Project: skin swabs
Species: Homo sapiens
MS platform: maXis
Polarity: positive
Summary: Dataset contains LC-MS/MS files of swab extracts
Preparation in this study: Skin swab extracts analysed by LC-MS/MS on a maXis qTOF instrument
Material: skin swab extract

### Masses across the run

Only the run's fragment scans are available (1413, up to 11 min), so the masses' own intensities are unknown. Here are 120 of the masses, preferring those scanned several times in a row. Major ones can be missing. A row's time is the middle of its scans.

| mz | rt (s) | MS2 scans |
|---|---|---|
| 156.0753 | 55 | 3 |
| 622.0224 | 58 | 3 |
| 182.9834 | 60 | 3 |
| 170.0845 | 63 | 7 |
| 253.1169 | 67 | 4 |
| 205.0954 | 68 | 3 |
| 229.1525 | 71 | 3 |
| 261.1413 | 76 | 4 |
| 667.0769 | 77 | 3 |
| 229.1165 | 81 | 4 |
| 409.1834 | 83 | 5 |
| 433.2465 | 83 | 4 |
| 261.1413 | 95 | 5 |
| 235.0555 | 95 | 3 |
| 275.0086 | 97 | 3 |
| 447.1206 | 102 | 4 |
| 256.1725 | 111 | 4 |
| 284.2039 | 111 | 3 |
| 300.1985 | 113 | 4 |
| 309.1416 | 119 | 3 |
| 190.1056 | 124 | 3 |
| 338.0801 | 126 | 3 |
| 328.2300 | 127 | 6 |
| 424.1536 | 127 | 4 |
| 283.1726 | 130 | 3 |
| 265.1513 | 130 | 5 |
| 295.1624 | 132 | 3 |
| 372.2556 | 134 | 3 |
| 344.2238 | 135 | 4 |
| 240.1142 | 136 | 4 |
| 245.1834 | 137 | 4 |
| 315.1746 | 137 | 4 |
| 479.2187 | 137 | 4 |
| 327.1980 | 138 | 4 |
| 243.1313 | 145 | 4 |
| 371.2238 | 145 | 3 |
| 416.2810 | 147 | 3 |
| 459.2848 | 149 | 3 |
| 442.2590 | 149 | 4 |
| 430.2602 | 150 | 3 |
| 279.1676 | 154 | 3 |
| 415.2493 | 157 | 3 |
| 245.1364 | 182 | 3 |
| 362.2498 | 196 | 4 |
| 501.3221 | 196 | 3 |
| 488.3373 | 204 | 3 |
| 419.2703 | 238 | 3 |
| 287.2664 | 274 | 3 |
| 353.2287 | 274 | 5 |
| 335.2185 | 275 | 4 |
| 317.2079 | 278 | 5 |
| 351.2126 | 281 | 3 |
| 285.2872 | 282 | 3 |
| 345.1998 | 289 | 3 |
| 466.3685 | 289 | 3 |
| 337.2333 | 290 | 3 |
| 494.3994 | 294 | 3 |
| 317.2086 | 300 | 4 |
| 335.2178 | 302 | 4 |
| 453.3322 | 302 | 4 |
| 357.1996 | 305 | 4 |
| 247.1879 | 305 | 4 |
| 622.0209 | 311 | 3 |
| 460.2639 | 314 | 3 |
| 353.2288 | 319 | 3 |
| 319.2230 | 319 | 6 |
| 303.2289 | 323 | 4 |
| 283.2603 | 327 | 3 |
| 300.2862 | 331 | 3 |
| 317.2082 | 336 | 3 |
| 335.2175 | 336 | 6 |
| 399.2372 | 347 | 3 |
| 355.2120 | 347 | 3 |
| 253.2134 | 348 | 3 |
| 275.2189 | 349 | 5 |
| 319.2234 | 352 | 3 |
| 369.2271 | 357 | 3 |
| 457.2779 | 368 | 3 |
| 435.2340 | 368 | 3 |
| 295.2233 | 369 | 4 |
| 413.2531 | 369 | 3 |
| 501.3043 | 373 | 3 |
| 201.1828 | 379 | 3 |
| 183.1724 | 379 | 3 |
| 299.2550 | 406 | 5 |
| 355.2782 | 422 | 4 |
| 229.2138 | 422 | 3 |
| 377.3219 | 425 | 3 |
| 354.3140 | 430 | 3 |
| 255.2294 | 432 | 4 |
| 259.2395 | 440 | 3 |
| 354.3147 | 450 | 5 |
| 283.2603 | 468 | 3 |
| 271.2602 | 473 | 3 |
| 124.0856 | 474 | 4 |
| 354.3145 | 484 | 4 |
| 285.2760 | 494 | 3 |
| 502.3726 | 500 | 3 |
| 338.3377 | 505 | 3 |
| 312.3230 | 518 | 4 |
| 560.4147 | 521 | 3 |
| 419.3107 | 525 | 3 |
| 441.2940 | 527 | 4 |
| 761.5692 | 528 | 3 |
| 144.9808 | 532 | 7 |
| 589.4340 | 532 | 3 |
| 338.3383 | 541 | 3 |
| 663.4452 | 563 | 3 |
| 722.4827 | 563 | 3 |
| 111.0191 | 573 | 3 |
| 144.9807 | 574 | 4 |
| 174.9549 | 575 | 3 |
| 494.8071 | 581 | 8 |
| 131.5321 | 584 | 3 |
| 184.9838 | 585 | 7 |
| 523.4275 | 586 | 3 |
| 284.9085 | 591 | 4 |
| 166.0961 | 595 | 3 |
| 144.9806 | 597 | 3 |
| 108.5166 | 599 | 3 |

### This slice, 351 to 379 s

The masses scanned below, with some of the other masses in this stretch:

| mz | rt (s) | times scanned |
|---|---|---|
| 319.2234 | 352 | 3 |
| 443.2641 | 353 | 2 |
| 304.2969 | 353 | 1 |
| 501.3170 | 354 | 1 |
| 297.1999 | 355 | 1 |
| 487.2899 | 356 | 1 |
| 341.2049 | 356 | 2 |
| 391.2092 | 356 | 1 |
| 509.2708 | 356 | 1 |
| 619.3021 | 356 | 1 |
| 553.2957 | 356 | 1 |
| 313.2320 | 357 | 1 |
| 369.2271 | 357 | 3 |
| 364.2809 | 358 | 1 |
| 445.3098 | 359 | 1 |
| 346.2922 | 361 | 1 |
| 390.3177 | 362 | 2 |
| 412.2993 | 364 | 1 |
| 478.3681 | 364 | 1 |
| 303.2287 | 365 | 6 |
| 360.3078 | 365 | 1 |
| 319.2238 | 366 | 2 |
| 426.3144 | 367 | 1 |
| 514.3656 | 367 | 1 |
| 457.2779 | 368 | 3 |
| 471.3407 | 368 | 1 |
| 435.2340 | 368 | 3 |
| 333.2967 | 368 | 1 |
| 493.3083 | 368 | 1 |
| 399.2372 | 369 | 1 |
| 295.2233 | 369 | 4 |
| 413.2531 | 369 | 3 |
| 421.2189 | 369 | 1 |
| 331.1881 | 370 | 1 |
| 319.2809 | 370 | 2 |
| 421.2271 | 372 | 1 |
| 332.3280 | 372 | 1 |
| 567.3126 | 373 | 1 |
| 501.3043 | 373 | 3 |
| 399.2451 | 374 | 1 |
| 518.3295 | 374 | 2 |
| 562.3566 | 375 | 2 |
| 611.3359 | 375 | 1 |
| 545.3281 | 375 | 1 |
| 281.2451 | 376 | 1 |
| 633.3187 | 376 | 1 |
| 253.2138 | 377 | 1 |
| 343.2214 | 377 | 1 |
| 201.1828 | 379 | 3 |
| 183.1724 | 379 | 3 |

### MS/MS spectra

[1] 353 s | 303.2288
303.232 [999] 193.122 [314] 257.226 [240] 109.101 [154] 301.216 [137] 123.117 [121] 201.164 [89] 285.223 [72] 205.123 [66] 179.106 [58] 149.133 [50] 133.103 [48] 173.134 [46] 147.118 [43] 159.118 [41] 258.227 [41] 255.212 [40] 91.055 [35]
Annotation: Best ion formula, uncertain: C20H31O2+. (p = 0.80).
Fragment ions:
91.055 = C7H7+
109.101 = C8H13+
123.117 = C9H15+
133.103 = C10H13+
147.118 = C11H15+
149.133 = C11H17+
159.118 = C12H15+
179.106 = C11H15O2+
193.122 = C12H17O2+
201.164 = C15H21+
205.123 = C13H17O2+ (loss of C7H14)
255.212 = C19H27+ (loss of CH4O2)
257.226 = C19H29+ (loss of CH2O2)
285.223 = C20H29O+ (loss of H2O)
303.232 = C20H31O2+ precursor

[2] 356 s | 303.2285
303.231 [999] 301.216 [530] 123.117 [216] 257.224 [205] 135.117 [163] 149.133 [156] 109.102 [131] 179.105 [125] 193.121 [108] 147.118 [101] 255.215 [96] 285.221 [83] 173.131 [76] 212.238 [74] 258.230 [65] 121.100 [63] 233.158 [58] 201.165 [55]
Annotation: Best ion formula, uncertain: C20H31O2+. (p = 0.86).
Fragment ions:
109.102 = C8H13+
121.100 = C9H13+
123.117 = C9H15+
135.117 = C10H15+
147.118 = C11H15+
149.133 = C11H17+
173.131 = C13H17+
179.105 = C11H15O2+
193.121 = C12H17O2+
201.165 = C15H21+
257.224 = C19H29+ (loss of CH2O2)
285.221 = C20H29O+ (loss of H2O)
303.231 = C20H31O2+ precursor

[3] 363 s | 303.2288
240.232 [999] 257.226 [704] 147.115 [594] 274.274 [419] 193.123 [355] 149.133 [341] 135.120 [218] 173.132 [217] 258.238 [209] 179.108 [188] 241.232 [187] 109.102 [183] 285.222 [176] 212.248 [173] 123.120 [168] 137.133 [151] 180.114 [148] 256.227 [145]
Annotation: Best ion formula, uncertain: C20H31O2+. A better scan would help confirm this.

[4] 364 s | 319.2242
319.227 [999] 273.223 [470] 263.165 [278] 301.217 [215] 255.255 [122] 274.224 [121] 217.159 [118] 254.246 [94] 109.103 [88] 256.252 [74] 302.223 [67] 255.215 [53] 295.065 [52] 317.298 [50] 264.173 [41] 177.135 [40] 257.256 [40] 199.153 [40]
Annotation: Best ion formula, uncertain: C20H31O3+. (p = 0.86).
Fragment ions:
109.103 = C8H13+
217.159 = C15H21O+
263.165 = C16H23O3+ (loss of C4H8)
273.223 = C19H29O+ (loss of CH2O2)
301.217 = C20H29O2+ (loss of H2O)
319.227 = C20H31O3+ precursor
Chance of each structure for C20H30O3 [M+H]+:
Isosteviol, CC12CCC3C(CCC4C(C)(C(=O)O)CCCC34C)(CC1=O)C2 (25%)
something else (75%)

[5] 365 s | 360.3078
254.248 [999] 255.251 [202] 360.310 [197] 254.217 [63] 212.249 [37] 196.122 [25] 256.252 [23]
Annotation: C20H42NO4+; most likely C20H41NO4 as [M+H]+. No structure assigned. A better scan would help confirm this. (p = 0.83).
Fragment ions:
254.248 = C16H32NO+
360.310 = C20H42NO4+ precursor
Chance of each structure for C20H41NO4 [M+H]+:
CCCCCCCCCCCCCC(=O)NCCOCCOCCO (in silico) (13%)
something else (87%)

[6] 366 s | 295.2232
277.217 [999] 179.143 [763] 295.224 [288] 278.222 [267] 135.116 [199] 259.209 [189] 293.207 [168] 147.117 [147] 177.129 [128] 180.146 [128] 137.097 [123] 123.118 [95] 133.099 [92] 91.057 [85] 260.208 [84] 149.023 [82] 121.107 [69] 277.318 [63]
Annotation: Tentatively the lipid FA 18:3;O (C18H30O3, [M+H]+). (p = 0.58).
Fragment ions:
123.118 = C9H15+
135.116 = C10H15+
137.097 = C9H13O+
147.117 = C11H15+
177.129 = C12H17O+
179.143 = C12H19O+
277.217 = C18H29O2+ (loss of H2O)
295.224 = C18H31O3+ precursor

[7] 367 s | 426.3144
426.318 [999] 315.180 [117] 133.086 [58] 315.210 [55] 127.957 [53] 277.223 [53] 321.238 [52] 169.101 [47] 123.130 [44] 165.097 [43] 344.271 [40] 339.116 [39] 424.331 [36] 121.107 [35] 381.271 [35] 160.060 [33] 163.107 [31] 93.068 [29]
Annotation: Best ion formula, uncertain: C22H45NNaO5+. This ion alone may not settle the call.

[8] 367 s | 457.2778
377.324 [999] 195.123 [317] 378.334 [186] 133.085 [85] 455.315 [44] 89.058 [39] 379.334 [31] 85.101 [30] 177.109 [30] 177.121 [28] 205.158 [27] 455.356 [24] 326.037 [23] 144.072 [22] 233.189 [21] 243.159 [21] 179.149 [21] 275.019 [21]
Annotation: Tentatively CCCCCCCCCCCCCOCCOCCOCCOCCOS(=O)(=O)O or a related isomer (C21H44O8S, [M+H]+). (p = 0.61). Class: Organic sulfuric acids and derivatives.
Fragment ions:
133.085 = C6H13O3+
195.123 = C8H19O5+
377.324 = C21H45O5+ (loss of SO3)

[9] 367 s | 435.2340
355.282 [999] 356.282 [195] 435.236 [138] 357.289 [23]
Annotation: C19H40NaO7S+; most likely C19H40O7S as [M+Na]+. No structure assigned. (p = 0.87). Class: Organic sulfuric acids and derivatives.
Fragment ions:
355.282 = C19H40NaO4+ (loss of SO3)
435.236 = C19H40NaO7S+ precursor
Chance of each structure for C19H40O7S [M+Na]+:
2-[2-(2-tridecoxyethoxy)ethoxy]ethyl hydrogen sulfate, CCCCCCCCCCCCCOCCOCCOCCOS(=O)(=O)O (40%)
something else (60%)

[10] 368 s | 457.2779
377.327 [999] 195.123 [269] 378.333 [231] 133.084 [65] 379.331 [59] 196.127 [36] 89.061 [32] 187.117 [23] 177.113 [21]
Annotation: Tentatively CCCCCCCCCCCCCOCCOCCOCCOCCOS(=O)(=O)O or a related isomer (C21H44O8S, [M+H]+). (p = 0.63). Class: Organic sulfuric acids and derivatives.
Fragment ions:
133.084 = C6H13O3+
195.123 = C8H19O5+
377.327 = C21H45O5+ (loss of SO3)

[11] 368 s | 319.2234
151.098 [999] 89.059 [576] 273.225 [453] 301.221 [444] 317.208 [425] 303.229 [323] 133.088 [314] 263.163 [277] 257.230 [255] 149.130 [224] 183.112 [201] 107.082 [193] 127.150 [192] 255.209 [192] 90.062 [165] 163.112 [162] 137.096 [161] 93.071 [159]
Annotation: The ion is C20H31O3+. A better scan would help confirm this. Some main peaks are unassigned, so the spectrum may be mixed.

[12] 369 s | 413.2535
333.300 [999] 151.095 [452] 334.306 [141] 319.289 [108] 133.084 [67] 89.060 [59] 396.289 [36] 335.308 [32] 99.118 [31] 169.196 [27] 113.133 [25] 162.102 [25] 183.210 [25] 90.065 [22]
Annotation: Elutes with scan 9, and together they fit one molecule, C19H40O7S, as [M+Na]+ there and [M+H]+ here. Tentatively 2-[2-(2-tridecoxyethoxy)ethoxy]ethyl hydrogen sulfate, CCCCCCCCCCCCCOCCOCCOCCOS(=O)(=O)O or a related isomer (C19H40O7S, [M+H]+). (p = 0.53). Class: Organic sulfuric acids and derivatives. A better scan would help confirm this.
Fragment ions:
89.060 = C4H9O2+
133.084 = C6H13O3+
151.095 = C6H15O4+
333.300 = C19H41O4+ (loss of SO3)

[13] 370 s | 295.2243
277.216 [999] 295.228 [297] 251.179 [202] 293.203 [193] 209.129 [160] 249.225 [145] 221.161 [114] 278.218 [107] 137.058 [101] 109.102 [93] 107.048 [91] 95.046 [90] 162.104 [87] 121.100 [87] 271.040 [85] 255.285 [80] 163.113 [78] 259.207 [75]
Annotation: Best ion formula, uncertain: C18H31O3+. (p = 0.86).
Fragment ions:
107.048 = C7H7O+
109.102 = C8H13+
121.100 = C9H13+
137.058 = C8H9O2+
163.113 = C11H15O+
259.207 = C18H27O+ (loss of 2 H2O)
277.216 = C18H29O2+ (loss of H2O)
295.228 = C18H31O3+ precursor

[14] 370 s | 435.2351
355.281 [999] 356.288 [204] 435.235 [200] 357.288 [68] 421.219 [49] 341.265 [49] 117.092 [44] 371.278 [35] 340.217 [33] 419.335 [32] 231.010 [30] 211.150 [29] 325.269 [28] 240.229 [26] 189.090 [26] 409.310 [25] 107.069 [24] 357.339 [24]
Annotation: Elutes with scan 12, and the two masses fit one molecule, C19H40O7S, as [M+H]+ there and [M+Na]+ here. So this ion is probably C19H40NaO7S+.
Fragment ions:
117.092 = C6H13O2+
341.265 = C18H38NaO4+ (loss of CH2O3S)
355.281 = C19H40NaO4+ (loss of SO3)
421.219 = C18H38NaO7S+ (loss of CH2)
435.235 = C19H40NaO7S+ precursor
Chance of each structure for C19H40O7S [M+Na]+:
2-[2-(2-tridecoxyethoxy)ethoxy]ethyl hydrogen sulfate, CCCCCCCCCCCCCOCCOCCOCCOS(=O)(=O)O (40%)
something else (60%)

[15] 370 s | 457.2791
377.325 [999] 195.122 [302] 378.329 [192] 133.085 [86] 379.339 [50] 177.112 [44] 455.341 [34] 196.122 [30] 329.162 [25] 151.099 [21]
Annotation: Tentatively CCCCCCCCCCCCCOCCOCCOCCOCCOS(=O)(=O)O or a related isomer (C21H44O8S, [M+H]+). (p = 0.63). Class: Organic sulfuric acids and derivatives.
Fragment ions:
133.085 = C6H13O3+
177.112 = C8H17O4+
377.325 = C21H45O5+ (loss of SO3)

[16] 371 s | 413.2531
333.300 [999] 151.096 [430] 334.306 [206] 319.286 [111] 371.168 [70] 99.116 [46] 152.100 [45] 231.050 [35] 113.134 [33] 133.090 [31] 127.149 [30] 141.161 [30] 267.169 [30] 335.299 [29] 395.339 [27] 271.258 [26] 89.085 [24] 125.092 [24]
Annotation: Comes out with scan 9, and together they fit one molecule, C19H40O7S, as [M+Na]+ there and [M+H]+ here. Tentatively 2-[2-(2-tridecoxyethoxy)ethoxy]ethyl hydrogen sulfate, CCCCCCCCCCCCCOCCOCCOCCOS(=O)(=O)O or a related isomer (C19H40O7S, [M+H]+). (p = 0.52). Class: Organic sulfuric acids and derivatives. A better scan would help confirm this.
Fragment ions:
99.116 = C7H15+
151.096 = C6H15O4+
319.286 = C18H39O4+ (loss of CH2O3S)
333.300 = C19H41O4+ (loss of SO3)

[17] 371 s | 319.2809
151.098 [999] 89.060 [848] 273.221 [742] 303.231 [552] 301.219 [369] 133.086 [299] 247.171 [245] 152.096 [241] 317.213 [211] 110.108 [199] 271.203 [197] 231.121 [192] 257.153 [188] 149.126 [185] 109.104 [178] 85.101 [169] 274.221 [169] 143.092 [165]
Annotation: Best ion formula, uncertain: C18H39O4+. A better scan would help confirm this. Some main peaks are unassigned, so the spectrum may be mixed.

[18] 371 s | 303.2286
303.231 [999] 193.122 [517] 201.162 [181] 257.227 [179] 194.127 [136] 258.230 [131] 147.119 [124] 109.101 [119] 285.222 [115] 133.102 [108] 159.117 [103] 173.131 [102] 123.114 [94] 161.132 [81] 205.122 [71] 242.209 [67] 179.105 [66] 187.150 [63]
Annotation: Best ion formula, uncertain: C18H32NaO2+. This ion alone may not settle the call. (p = 0.85).
Fragment ions:
109.101 = C8H13+
133.102 = C10H13+
159.117 = C12H15+
205.122 = C11H18NaO2+ (loss of C7H14)
303.231 = C18H32NaO2+ precursor

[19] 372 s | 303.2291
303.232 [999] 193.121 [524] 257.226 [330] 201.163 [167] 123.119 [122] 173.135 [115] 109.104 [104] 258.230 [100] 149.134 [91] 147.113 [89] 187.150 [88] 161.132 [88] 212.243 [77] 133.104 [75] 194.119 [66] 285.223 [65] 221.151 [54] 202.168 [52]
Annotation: The ion is C20H31O2+. A better scan would help confirm this. (p = 0.97).
Fragment ions:
149.134 = C11H17+
161.132 = C12H17+
187.150 = C14H19+
193.121 = C12H17O2+
201.163 = C15H21+
221.151 = C14H21O2+ (loss of C6H10)
257.226 = C19H29+ (loss of CH2O2)
285.223 = C20H29O+ (loss of H2O)
Chance of each structure for C20H30O2 [M+H]+:
(5xi,9xi,13alpha)-Pimara-7,15-dien-18-oic acid, C=CC1(C)CCC2C(=CCC3C(C)(C(=O)O)CCCC23C)C1 (23%)
something else (77%)

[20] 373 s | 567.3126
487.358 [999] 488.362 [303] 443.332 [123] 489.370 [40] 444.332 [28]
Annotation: [M+Na]+ of C25H52O10S; probably CCCCCCCCCCCCCOCCOCCOCCOCCOCCOCCOS(=O)(=O)O or a near isomer. (p = 0.72). Class: Organic sulfuric acids and derivatives.
Fragment ions:
443.332 = C23H48NaO6+
487.358 = C25H52NaO7+ (loss of SO3)

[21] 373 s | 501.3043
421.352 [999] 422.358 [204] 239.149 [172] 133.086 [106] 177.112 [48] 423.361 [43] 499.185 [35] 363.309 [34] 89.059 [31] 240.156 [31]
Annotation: Tentatively CCCCCCCCCCCCCOCCOCCOCCOCCOCCOS(=O)(=O)O or a related isomer (C23H48O9S, [M+H]+). (p = 0.64). Class: Organic sulfuric acids and derivatives.
Fragment ions:
133.086 = C6H13O3+
177.112 = C8H17O4+
421.352 = C23H49O6+ (loss of SO3)

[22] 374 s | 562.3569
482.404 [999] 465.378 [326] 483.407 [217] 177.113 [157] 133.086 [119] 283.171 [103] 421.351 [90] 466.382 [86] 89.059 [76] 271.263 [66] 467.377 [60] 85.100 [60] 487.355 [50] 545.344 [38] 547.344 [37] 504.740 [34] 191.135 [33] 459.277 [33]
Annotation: Elutes with scan 20, and the two masses fit one molecule, C25H52O10S, as [M+Na]+ there and [M+NH4]+ here. That would make the ion C25H56NO10S+.

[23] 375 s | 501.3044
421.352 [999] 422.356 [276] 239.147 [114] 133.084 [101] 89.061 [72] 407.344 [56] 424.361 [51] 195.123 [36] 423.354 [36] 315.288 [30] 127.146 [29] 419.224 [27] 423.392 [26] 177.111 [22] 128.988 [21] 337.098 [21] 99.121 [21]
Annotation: Best ion formula, uncertain: C23H49O9S+. This ion alone may not settle the call. (p = 0.60).
Fragment ions:
89.061 = C4H9O2+
421.352 = C23H49O6+ (loss of SO3)

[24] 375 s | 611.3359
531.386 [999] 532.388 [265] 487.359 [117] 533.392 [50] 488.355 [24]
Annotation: Tentatively CCCCCCCCCCCCCOCCOCCOCCOCCOCCOCCOCCOS(=O)(=O)O or a related isomer (C27H56O11S, [M+Na]+). (p = 0.60). Class: Organic sulfuric acids and derivatives.
Fragment ions:
487.359 = C25H52NaO7+
531.386 = C27H56NaO8+ (loss of SO3)

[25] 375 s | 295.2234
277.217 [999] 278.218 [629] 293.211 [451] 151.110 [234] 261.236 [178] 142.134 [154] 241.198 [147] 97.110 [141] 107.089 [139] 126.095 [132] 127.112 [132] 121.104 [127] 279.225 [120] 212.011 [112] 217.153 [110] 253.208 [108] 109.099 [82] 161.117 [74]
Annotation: The ion is C18H31O3+. A better scan would help confirm this.

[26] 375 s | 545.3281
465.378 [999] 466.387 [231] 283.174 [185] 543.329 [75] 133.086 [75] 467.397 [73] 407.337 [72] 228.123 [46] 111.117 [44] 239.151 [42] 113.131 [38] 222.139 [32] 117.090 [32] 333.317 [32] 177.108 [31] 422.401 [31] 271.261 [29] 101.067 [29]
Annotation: Appears at about the same time as scan 20, and the two masses fit one molecule, C25H52O10S, as [M+Na]+ there and [M+H]+ here. So this ion is probably C25H53O10S+.
Fragment ions:
111.117 = C8H15+
133.086 = C6H13O3+
239.151 = C10H23O6+
407.337 = C22H47O6+
465.378 = C25H53O7+ (loss of SO3)
Chance of each structure for C25H52O10S [M+H]+:
CCCCCCCCCCCCCOCCOCCOCCOCCOCCOCCOS(=O)(=O)O (39%)
something else (61%)

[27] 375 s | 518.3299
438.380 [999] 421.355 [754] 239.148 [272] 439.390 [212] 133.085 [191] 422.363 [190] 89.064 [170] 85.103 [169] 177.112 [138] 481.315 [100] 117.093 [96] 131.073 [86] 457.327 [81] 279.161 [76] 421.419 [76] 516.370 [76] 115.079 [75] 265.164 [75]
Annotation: Elutes with scan 21, and together they fit one molecule, C23H48O9S, as [M+H]+ there and [M+NH4]+ here. So this ion is probably C23H52NO9S+.

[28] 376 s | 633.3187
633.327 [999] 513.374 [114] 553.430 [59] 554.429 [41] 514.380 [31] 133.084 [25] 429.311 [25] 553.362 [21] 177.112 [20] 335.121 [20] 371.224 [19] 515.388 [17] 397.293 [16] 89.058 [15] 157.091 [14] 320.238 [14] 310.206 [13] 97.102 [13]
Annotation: Elutes with scan 24, and together they fit one molecule, C27H56O11S, as [M+Na]+ there and [M+2Na-H]+ here. From this scan alone: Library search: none. No confident formula. Small ions: 97.102 C7H13+, 89.058 C4H9O2+.

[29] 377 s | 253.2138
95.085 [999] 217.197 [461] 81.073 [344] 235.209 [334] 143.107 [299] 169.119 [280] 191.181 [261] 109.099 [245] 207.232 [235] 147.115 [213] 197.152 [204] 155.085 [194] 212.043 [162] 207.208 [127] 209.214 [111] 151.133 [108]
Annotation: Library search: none. No confident formula. Neutral losses: CH2O2 to 207.208, C4H8 to 197.152.

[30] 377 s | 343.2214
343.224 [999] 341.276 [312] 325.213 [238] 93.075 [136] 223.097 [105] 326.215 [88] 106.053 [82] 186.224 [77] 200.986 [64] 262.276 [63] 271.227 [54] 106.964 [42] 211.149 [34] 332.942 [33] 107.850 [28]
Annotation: Best ion formula, uncertain: C20H32NaO3+. A better scan would help confirm this.

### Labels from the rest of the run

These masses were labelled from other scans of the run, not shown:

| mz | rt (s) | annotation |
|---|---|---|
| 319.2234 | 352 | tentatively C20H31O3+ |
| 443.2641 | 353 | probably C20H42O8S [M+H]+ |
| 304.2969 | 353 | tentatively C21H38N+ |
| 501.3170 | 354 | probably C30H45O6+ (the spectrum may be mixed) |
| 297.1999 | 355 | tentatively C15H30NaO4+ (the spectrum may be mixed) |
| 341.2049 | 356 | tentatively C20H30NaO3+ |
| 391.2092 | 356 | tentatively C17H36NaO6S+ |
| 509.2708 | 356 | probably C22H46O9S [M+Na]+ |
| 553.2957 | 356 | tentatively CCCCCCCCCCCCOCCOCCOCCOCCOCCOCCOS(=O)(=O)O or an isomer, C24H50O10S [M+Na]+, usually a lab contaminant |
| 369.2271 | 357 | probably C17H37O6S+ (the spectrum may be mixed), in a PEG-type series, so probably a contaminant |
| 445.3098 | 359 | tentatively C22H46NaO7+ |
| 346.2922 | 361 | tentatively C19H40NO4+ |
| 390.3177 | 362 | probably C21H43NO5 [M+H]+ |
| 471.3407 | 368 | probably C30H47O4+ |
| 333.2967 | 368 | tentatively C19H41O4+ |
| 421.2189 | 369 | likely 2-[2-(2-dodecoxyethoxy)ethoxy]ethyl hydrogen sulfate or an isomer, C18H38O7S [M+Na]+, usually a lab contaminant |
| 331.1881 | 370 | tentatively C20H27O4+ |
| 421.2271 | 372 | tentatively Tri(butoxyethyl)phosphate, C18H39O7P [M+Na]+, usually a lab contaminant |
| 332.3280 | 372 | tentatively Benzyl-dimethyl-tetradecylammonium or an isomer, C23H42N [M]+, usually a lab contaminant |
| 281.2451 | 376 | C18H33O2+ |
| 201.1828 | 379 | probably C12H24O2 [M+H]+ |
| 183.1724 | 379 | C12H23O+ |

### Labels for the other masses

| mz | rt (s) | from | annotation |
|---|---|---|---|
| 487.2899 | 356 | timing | probably [M+H]+ of the molecule that gives 509.2708 (C22H46O9S) |
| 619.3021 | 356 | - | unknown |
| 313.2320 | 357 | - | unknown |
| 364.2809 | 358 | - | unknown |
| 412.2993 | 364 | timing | probably [M+Na]+ of the molecule that gives 390.3177 (C21H43NO5) |
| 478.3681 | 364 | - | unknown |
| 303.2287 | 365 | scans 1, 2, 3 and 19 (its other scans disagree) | tentatively C20H31O2+ |
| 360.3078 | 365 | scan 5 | probably C20H41NO4 [M+H]+ |
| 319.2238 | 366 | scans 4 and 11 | tentatively C20H31O3+ |
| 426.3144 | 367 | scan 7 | tentatively C22H45NNaO5+ |
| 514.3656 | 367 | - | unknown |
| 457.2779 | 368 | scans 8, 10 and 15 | tentatively CCCCCCCCCCCCCOCCOCCOCCOCCOS(=O)(=O)O or an isomer, C21H44O8S [M+H]+, usually a lab contaminant |
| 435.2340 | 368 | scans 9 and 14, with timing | probably [M+Na]+ of the molecule that gives 413.2531 (C19H40O7S), usually a lab contaminant |
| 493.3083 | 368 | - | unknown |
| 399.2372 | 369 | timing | probably [M+H]+ of the molecule that gives 421.2189 (C18H38O7S), usually a lab contaminant |
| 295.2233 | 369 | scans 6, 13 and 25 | tentatively FA 18:3;O, C18H30O3 [M+H]+ |
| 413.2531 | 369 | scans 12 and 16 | tentatively 2-[2-(2-tridecoxyethoxy)ethoxy]ethyl hydrogen sulfate or an isomer, C19H40O7S [M+H]+, usually a lab contaminant |
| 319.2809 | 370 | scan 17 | tentatively C18H39O4+ (the spectrum may be mixed) |
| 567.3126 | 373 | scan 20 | likely CCCCCCCCCCCCCOCCOCCOCCOCCOCCOCCOS(=O)(=O)O or an isomer, C25H52O10S [M+Na]+, usually a lab contaminant |
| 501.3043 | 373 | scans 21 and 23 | tentatively CCCCCCCCCCCCCOCCOCCOCCOCCOCCOS(=O)(=O)O or an isomer, C23H48O9S [M+H]+, usually a lab contaminant |
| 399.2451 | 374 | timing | probably [M+H]+ of the molecule that gives 421.2271 (tentatively Tri(butoxyethyl)phosphate), usually a lab contaminant |
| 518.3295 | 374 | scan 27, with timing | probably [M+NH4]+ of the molecule that gives 501.3043 (tentatively CCCCCCCCCCCCCOCCOCCOCCOCCOCCOS(=O)(=O)O or an isomer), usually a lab contaminant |
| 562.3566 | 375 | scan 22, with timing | probably [M+NH4]+ of the molecule that gives 567.3126 (likely CCCCCCCCCCCCCOCCOCCOCCOCCOCCOCCOS(=O)(=O)O or an isomer), usually a lab contaminant |
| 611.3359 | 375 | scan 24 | tentatively CCCCCCCCCCCCCOCCOCCOCCOCCOCCOCCOCCOS(=O)(=O)O or an isomer, C27H56O11S [M+Na]+, usually a lab contaminant |
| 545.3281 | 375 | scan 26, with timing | probably [M+H]+ of the molecule that gives 567.3126 (likely CCCCCCCCCCCCCOCCOCCOCCOCCOCCOCCOS(=O)(=O)O or an isomer), usually a lab contaminant |
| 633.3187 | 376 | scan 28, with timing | probably [M+2Na-H]+ of the molecule that gives 611.3359 (C27H56O11S), usually a lab contaminant |
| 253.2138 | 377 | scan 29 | unknown |
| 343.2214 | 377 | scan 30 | tentatively C20H32NaO3+ |

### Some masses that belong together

- At 356 s, 2 masses probably come from one molecule, C22H46O9S: 509.2708 [M+Na]+ and 487.2899 [M+H]+.
- At 362 s, 2 masses probably come from one molecule, C21H43NO5: 390.3177 [M+H]+ and 412.2993 [M+Na]+.
- At 369 s, 2 masses probably come from one molecule, tentatively 2-[2-(2-tridecoxyethoxy)ethoxy]ethyl hydrogen sulfate or an isomer (C19H40O7S), usually a lab contaminant: 413.2531 [M+H]+ and 435.2340 [M+Na]+.
- At 369 s, 2 masses probably come from one molecule, likely 2-[2-(2-dodecoxyethoxy)ethoxy]ethyl hydrogen sulfate or an isomer (C18H38O7S), usually a lab contaminant: 421.2189 [M+Na]+ and 399.2372 [M+H]+.
- At 372 s, 2 masses probably come from one molecule, tentatively Tri(butoxyethyl)phosphate (C18H39O7P), usually a lab contaminant: 421.2271 [M+Na]+ and 399.2451 [M+H]+.
- At 373 s, 3 masses probably come from one molecule, likely CCCCCCCCCCCCCOCCOCCOCCOCCOCCOCCOS(=O)(=O)O or an isomer (C25H52O10S), usually a lab contaminant: 567.3126 [M+Na]+, 545.3281 [M+H]+ and 562.3566 [M+NH4]+.
- At 373 s, 2 masses probably come from one molecule, tentatively CCCCCCCCCCCCCOCCOCCOCCOCCOCCOS(=O)(=O)O or an isomer (C23H48O9S), usually a lab contaminant: 501.3043 [M+H]+ and 518.3295 [M+NH4]+.
- At 375 s, 2 masses probably come from one molecule, tentatively CCCCCCCCCCCCCOCCOCCOCCOCCOCCOCCOCCOS(=O)(=O)O or an isomer (C27H56O11S), usually a lab contaminant: 611.3359 [M+Na]+ and 633.3187 [M+2Na-H]+.